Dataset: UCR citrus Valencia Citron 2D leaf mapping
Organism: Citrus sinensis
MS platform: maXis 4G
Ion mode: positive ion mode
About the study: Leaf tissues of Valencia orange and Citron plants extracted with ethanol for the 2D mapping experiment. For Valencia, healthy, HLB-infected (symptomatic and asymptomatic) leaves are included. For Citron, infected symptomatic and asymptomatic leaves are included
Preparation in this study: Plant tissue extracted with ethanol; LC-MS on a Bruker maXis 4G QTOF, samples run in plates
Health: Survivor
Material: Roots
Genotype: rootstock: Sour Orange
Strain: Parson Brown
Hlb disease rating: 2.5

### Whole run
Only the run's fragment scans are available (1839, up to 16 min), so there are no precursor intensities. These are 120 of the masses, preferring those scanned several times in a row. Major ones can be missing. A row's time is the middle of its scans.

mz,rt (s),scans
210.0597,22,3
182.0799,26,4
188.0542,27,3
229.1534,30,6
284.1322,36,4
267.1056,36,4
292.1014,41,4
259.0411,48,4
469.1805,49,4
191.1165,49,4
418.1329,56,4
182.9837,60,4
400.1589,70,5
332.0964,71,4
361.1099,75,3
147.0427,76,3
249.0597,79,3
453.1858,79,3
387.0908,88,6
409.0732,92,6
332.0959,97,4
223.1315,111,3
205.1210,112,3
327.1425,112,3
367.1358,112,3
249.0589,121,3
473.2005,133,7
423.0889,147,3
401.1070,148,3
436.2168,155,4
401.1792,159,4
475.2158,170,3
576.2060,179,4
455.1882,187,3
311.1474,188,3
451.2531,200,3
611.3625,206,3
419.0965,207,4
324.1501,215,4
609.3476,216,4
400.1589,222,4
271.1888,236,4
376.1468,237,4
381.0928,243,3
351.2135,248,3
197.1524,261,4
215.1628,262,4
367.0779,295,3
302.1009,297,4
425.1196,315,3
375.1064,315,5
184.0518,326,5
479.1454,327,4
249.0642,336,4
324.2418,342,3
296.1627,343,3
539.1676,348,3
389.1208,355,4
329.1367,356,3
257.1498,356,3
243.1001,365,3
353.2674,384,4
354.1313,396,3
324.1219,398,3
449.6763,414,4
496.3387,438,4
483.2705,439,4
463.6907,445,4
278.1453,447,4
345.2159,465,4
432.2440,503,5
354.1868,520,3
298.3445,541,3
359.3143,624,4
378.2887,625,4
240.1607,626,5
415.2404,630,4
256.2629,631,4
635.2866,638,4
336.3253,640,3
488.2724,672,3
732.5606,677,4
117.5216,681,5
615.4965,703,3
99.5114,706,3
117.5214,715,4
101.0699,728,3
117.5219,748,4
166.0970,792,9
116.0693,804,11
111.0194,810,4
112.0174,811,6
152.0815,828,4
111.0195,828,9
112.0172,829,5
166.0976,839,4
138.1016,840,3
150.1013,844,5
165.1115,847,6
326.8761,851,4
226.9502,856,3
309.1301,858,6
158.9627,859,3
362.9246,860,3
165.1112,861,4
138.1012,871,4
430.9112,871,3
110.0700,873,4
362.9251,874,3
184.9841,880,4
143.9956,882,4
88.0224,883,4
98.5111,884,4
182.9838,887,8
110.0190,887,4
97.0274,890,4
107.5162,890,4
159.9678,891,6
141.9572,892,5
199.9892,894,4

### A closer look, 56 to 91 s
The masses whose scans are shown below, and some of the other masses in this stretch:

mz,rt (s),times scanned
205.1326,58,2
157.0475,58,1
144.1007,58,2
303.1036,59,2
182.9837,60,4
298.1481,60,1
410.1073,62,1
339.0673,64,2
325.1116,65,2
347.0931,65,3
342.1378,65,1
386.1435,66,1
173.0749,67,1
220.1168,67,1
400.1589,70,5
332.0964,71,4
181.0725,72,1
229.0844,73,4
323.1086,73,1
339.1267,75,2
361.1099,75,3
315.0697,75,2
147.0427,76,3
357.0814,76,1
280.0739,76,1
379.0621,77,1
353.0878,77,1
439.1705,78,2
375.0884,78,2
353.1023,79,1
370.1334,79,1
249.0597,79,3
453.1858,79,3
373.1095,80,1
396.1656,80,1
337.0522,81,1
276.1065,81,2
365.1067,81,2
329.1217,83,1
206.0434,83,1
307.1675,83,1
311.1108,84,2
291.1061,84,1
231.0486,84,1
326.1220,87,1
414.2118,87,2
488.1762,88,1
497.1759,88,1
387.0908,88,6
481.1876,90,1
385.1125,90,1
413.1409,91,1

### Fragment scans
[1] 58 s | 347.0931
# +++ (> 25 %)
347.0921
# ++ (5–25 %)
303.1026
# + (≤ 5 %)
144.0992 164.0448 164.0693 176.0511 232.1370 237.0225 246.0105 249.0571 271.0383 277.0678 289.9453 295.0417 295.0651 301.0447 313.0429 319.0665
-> Best ion formula, uncertain: C12H20NaO10+. This ion alone may not settle the call.

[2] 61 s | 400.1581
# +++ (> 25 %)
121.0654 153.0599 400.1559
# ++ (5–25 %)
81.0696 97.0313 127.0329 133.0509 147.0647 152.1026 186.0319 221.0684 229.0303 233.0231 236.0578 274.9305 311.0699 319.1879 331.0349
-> Ion formula C18H26NO9+; adduct and structure open. This scan alone may not settle the call.

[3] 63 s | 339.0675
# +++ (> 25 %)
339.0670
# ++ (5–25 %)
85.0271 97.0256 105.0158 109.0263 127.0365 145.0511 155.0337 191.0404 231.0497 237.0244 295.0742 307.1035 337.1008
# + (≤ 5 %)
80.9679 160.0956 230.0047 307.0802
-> Best ion formula, uncertain: C13H16NaO9+. This ion alone may not settle the call.

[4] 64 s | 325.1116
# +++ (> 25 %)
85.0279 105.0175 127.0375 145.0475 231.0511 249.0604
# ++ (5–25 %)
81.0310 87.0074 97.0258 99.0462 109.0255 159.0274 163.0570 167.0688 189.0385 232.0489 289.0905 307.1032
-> Ion formula C12H21O10+; adduct and structure open.
Peaks:
  85.0279 C4H5O2+
  87.0074 C3H3O3+
  105.0175 C3H5O4+
  127.0375 C6H7O3+ (C6H14O7 lost)
  145.0475 C6H9O4+ (C6H12O6 lost)
  159.0274 C6H7O5+ (C6H14O5 lost)
  167.0688 C9H11O3+
  189.0385 C7H9O6+ (C5H12O4 lost)
  249.0604 C9H13O8+ (C3H8O2 lost)
  289.0905 C12H17O8+ (2 H2O lost)

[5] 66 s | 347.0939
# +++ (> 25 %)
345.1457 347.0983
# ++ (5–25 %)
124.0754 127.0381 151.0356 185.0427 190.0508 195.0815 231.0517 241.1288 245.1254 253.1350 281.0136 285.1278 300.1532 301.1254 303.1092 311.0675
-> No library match. Formula: undetermined. Mass differences fit C6H10O5 to 185.0427.

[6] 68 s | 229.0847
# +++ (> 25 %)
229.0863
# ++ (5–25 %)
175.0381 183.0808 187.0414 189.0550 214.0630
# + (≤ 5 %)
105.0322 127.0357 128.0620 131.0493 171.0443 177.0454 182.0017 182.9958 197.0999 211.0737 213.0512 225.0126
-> Ion formula C14H13O3+; adduct and structure open.

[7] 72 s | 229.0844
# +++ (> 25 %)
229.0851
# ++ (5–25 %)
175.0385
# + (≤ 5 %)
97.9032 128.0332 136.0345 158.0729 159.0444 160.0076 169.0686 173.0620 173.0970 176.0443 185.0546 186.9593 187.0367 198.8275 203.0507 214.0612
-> Best ion formula, uncertain: C14H13O3+.

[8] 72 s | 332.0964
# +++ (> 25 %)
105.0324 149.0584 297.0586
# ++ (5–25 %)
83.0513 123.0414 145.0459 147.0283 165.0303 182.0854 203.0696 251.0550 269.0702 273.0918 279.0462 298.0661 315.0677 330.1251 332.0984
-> C13H18NO9+; most likely C13H14O9 as [M+NH4]+. No structure assigned. This scan alone may not settle the call.
Ranked candidates for C13H14O9 [M+NH4]+:
  2-benzoyloxy-3,4,5-trihydroxyhexanedioic acid, O=C(OC(C(=O)O)C(O)C(O)C(O)C(=O)O)c1ccccc1, p=45%
  O=C(OC(C(O)C(=O)O)C(O)C(O)C(=O)O)c1ccccc1 (in silico), p=4%
  not listed, p=51%
Peaks:
  105.0324 C7H5O+
  147.0283 C5H7O5+ (C8H11NO4 lost)
  149.0584 C9H9O2+ (C4H9NO7 lost)
  203.0696 C12H11O3+
  251.0550 C12H11O6+
  279.0462 C13H11O7+ (2 H2O + NH3 lost)
  297.0586 C13H13O8+ (H2O + NH3 lost)
  315.0677 C13H15O9+ (NH3 lost)
  332.0984 precursor

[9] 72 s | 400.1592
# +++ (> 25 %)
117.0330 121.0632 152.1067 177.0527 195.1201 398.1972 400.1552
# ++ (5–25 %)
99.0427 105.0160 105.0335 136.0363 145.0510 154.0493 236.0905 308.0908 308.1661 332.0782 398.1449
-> C18H26NO9+; most likely C18H25NO9 as [M+H]+. No structure assigned. Likely class: Organooxygen compounds. This scan alone may not settle the call.
Ranked candidates for C18H25NO9 [M+H]+:
  CNCCc1ccc(OC2OC(COC(=O)CC(=O)O)C(O)C(O)C2O)cc1 (in silico), p=20%
  not listed, p=80%
Peaks:
  99.0427 C5H7O2+
  105.0160 C3H5O4+
  105.0335 C7H5O+
  117.0330 C8H5O+
  121.0632 C8H9O+
  152.1067 C9H14NO+
  154.0493 C7H8NO3+
  177.0527 C10H9O3+
  195.1201 C8H19O5+
  236.0905 C12H14NO4+ (C6H12O5 lost)
  400.1552 precursor

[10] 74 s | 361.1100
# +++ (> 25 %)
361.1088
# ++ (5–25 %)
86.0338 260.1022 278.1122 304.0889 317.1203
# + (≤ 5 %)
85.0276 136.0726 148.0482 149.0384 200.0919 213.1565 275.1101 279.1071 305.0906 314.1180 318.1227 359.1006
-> Best ion formula, uncertain: C13H22NaO10+. This ion alone may not settle the call.

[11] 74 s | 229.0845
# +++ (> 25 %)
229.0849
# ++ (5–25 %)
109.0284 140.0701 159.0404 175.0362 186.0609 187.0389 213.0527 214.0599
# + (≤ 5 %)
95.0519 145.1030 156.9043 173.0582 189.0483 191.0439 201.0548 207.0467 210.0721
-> Ion formula C14H13O3+; adduct and structure open.

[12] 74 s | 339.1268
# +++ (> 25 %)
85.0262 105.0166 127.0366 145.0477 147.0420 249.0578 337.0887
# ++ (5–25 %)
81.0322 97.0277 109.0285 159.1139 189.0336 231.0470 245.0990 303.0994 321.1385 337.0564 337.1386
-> Best ion formula, uncertain: C13H23O10+.
Peaks:
  81.0322 C5H5O+
  85.0262 C4H5O2+
  97.0277 C5H5O2+
  105.0166 C3H5O4+
  109.0285 C6H5O2+
  127.0366 C6H7O3+
  145.0477 C6H9O4+ (C7H14O6 lost)
  147.0420 C9H7O2+
  245.0990 C11H17O6+ (C2H6O4 lost)
  249.0578 C9H13O8+ (C4H10O2 lost)

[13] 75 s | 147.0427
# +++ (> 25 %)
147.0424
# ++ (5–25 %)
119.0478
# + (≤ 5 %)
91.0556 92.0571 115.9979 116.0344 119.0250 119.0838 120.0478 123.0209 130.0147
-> Best ion formula, uncertain: C9H7O2+.
Peaks:
  119.0478 C8H7O+ (CO lost)
  147.0424 precursor

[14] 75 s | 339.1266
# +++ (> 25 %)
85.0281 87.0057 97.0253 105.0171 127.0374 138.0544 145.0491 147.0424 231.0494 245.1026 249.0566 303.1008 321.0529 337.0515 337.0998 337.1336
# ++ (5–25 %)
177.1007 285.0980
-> Best ion formula, uncertain: C13H23O10+.

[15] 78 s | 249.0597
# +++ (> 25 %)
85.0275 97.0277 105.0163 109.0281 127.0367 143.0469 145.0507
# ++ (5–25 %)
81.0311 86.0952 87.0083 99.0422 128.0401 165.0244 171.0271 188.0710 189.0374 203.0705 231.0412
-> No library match. Formula: undetermined. Mass differences fit C2H4O2 to 189.0374, C6H10O5 to 87.0083. Small ions: 105.0163 C3H5O4+, 87.0083 C3H3O3+.

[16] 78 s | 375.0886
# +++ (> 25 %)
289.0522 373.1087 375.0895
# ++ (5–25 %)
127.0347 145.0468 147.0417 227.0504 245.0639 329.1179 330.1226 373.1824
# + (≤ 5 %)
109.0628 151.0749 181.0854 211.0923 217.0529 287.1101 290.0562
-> C13H20NaO11+; most likely C13H20O11 as [M+Na]+. No structure assigned.

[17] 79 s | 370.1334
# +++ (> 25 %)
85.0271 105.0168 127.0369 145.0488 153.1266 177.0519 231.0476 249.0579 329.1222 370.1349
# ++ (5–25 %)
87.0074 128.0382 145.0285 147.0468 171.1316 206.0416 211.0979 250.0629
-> Comes out with scan 16, and the two masses fit one molecule, C13H20O11, as [M+Na]+ there and [M+NH4]+ here. The ion is then C13H24NO11+.
Peaks:
  85.0271 C4H5O2+
  87.0074 C3H3O3+
  105.0168 C3H5O4+
  127.0369 C6H7O3+
  145.0285 C9H5O2+
  145.0488 C6H9O4+
  153.1266 C10H17O+
  177.0519 C10H9O3+
  206.0416 C10H8NO4+
  249.0579 C9H13O8+ (C4H11NO3 lost)
  370.1349 precursor

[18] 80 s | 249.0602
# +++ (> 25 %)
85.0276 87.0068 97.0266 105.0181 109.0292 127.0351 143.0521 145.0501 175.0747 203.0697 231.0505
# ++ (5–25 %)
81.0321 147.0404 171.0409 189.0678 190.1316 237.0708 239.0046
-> Best ion formula, uncertain: C9H13O8+. This scan alone may not settle the call.

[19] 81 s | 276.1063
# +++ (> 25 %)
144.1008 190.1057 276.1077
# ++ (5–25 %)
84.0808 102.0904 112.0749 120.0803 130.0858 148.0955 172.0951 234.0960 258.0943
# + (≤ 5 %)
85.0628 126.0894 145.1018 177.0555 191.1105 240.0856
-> Ion formula C11H18NO7+; adduct and structure open. Likely class: Carboxylic acids and derivatives.
Peaks:
  84.0808 C5H10N+ (C6H8O7 lost)
  85.0628 C5H9O+ (C6H9NO6 lost)
  102.0904 C5H12NO+ (C6H6O6 lost)
  112.0749 C6H10NO+ (C5H8O6 lost)
  120.0803 C8H10N+ (C3H8O7 lost)
  126.0894 C7H12NO+ (C4H6O6 lost)
  130.0858 C6H12NO2+ (C5H6O5 lost)
  144.1008 C7H14NO2+ (C4H4O5 lost)
  148.0955 C6H14NO3+ (C5H4O4 lost)
  172.0951 C8H14NO3+ (C3H4O4 lost)
  190.1057 C8H16NO4+ (C3H2O3 lost)
  234.0960 C9H16NO6+ (C2H2O lost)
  258.0943 C11H16NO6+ (H2O lost)
  276.1077 precursor

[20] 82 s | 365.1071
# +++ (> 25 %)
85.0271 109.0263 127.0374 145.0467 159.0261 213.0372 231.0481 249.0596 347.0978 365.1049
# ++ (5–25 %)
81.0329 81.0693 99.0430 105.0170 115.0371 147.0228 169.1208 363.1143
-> Ion formula C14H21O11+; adduct and structure open.
Peaks:
  81.0329 C5H5O+
  81.0693 C6H9+
  85.0271 C4H5O2+
  99.0430 C5H7O2+
  105.0170 C3H5O4+
  109.0263 C6H5O2+
  115.0371 C5H7O3+
  127.0374 C6H7O3+
  159.0261 C6H7O5+
  169.1208 C10H17O2+ (C4H4O9 lost)
  213.0372 C9H9O6+ (C5H12O5 lost)
  231.0481 C9H11O7+ (C5H10O4 lost)
  249.0596 C9H13O8+ (C5H8O3 lost)
  365.1049 precursor

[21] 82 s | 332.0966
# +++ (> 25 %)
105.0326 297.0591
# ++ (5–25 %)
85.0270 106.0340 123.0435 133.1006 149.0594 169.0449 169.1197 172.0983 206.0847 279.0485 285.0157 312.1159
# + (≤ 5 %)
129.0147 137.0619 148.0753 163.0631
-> C13H18NO9+; most likely C13H14O9 as [M+NH4]+. No structure assigned. This scan alone may not settle the call.
Ranked candidates for C13H14O9 [M+NH4]+:
  2-benzoyloxy-3,4,5-trihydroxyhexanedioic acid, O=C(OC(C(=O)O)C(O)C(O)C(O)C(=O)O)c1ccccc1, p=45%
  O=C(OC(C(O)C(=O)O)C(O)C(O)C(=O)O)c1ccccc1 (in silico), p=4%
  not listed, p=51%
Peaks:
  85.0270 C4H5O2+
  105.0326 C7H5O+
  123.0435 C7H7O2+
  133.1006 C10H13+ (C3H5NO9 lost)
  149.0594 C9H9O2+ (C4H9NO7 lost)
  169.1197 C10H17O2+ (C3HNO7 lost)
  279.0485 C13H11O7+ (2 H2O + NH3 lost)
  297.0591 C13H13O8+ (H2O + NH3 lost)

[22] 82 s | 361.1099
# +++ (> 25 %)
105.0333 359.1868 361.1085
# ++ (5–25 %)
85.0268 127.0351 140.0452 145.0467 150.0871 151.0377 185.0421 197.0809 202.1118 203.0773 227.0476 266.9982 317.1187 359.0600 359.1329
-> Best ion formula, uncertain: C13H22NaO10+. This spectrum alone may not be enough to confirm it.
Peaks:
  85.0268 C4H5O2+
  105.0333 C7H5O+
  127.0351 C4H8NaO3+
  145.0467 C4H10NaO4+
  151.0377 C8H7O3+
  197.0809 C10H13O4+
  317.1187 C12H22NaO8+ (CO2 lost)
  361.1085 precursor

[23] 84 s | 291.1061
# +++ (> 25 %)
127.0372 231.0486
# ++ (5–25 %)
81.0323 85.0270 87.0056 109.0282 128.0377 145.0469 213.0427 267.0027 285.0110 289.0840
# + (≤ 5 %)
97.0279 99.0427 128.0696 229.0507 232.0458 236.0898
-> Ion formula C12H19O8+; adduct and structure open. Likely class: Organooxygen compounds.
Ranked candidates for C12H20O9 [M+H-H2O]+:
  CC(C)OC1OC(COC(=O)CC(=O)O)C(O)C(O)C1O (in silico), p=18%
  not listed, p=82%
Peaks:
  81.0323 C5H5O+
  85.0270 C4H5O2+
  87.0056 C3H3O3+
  99.0427 C5H7O2+ (C7H12O6 lost)
  109.0282 C6H5O2+ (C6H14O6 lost)
  127.0372 C6H7O3+ (C6H12O5 lost)
  145.0469 C6H9O4+ (C6H10O4 lost)
  231.0486 C9H11O7+ (C3H8O lost)

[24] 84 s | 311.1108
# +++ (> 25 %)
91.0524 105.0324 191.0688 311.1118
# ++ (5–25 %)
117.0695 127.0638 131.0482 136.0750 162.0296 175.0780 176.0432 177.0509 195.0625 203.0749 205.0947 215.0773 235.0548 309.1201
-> Best ion formula, uncertain: C15H19O7+. This scan alone may not settle the call.

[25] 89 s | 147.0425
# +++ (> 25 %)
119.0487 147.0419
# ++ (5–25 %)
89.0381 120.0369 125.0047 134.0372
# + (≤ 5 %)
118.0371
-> Ion formula C9H7O2+; adduct and structure open. This scan alone may not settle the call.
Peaks:
  89.0381 C7H5+ (C2H2O2 lost)
  119.0487 C8H7O+ (CO lost)
  147.0419 precursor

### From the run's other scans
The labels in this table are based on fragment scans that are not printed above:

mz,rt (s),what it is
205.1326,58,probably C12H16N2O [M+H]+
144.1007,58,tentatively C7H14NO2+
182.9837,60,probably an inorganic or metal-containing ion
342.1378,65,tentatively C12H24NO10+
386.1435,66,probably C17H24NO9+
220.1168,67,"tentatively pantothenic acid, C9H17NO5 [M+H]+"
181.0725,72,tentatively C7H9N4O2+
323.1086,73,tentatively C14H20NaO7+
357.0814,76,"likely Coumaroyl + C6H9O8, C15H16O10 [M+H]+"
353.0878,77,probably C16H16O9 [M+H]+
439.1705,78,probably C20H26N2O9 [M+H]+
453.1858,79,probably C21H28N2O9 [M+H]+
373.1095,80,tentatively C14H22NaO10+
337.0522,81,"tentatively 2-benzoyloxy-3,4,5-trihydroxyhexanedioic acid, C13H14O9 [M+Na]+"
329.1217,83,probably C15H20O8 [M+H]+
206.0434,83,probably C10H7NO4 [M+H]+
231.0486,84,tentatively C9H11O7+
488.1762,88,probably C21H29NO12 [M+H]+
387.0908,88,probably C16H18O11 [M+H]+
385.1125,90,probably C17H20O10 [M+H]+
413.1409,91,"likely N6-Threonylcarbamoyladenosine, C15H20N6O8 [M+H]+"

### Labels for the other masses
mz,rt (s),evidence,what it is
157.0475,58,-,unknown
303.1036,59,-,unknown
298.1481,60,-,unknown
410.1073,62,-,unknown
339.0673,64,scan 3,tentatively C13H16NaO9+
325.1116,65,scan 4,C12H21O10+
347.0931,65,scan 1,tentatively C12H20NaO10+
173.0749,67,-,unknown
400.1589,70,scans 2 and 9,probably C18H25NO9 [M+H]+
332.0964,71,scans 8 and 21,probably C13H14O9 [M+NH4]+
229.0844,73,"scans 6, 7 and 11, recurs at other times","probably C14H13O3+ (perhaps background, or a peak's tail)"
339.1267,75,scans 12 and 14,tentatively C13H23O10+
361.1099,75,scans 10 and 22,tentatively C13H22NaO10+
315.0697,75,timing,probably [M+H]+ of the molecule that gives 332.0964 (C13H14O9)
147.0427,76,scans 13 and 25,tentatively C9H7O2+
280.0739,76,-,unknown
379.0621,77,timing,probably [M+Na]+ of the molecule that gives 357.0814 (likely Coumaroyl + C6H9O8)
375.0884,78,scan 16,probably C13H20O11 [M+Na]+
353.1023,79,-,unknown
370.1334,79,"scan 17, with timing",probably [M+NH4]+ of the molecule that gives 375.0884 (C13H20O11)
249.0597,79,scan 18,tentatively C9H13O8+
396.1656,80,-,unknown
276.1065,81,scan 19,C11H18NO7+
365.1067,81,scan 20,C14H21O11+
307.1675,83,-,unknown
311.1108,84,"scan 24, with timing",probably [M+H-H2O]+ of the molecule that gives 329.1217 (C15H20O8)
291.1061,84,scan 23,C12H19O8+
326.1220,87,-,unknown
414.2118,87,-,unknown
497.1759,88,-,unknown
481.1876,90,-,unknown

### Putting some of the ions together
- At 71 s, 2 masses probably come from one molecule, C13H14O9: 332.0964 [M+NH4]+ and 315.0697 [M+H]+.
- At 76 s, 2 masses probably come from one molecule, likely Coumaroyl + C6H9O8 (C15H16O10): 357.0814 [M+H]+ and 379.0621 [M+Na]+.
- At 78 s, 2 masses probably come from one molecule, C13H20O11: 375.0884 [M+Na]+ and 370.1334 [M+NH4]+.
- At 83 s, 2 masses probably come from one molecule, C15H20O8: 329.1217 [M+H]+ and 311.1108 [M+H-H2O]+.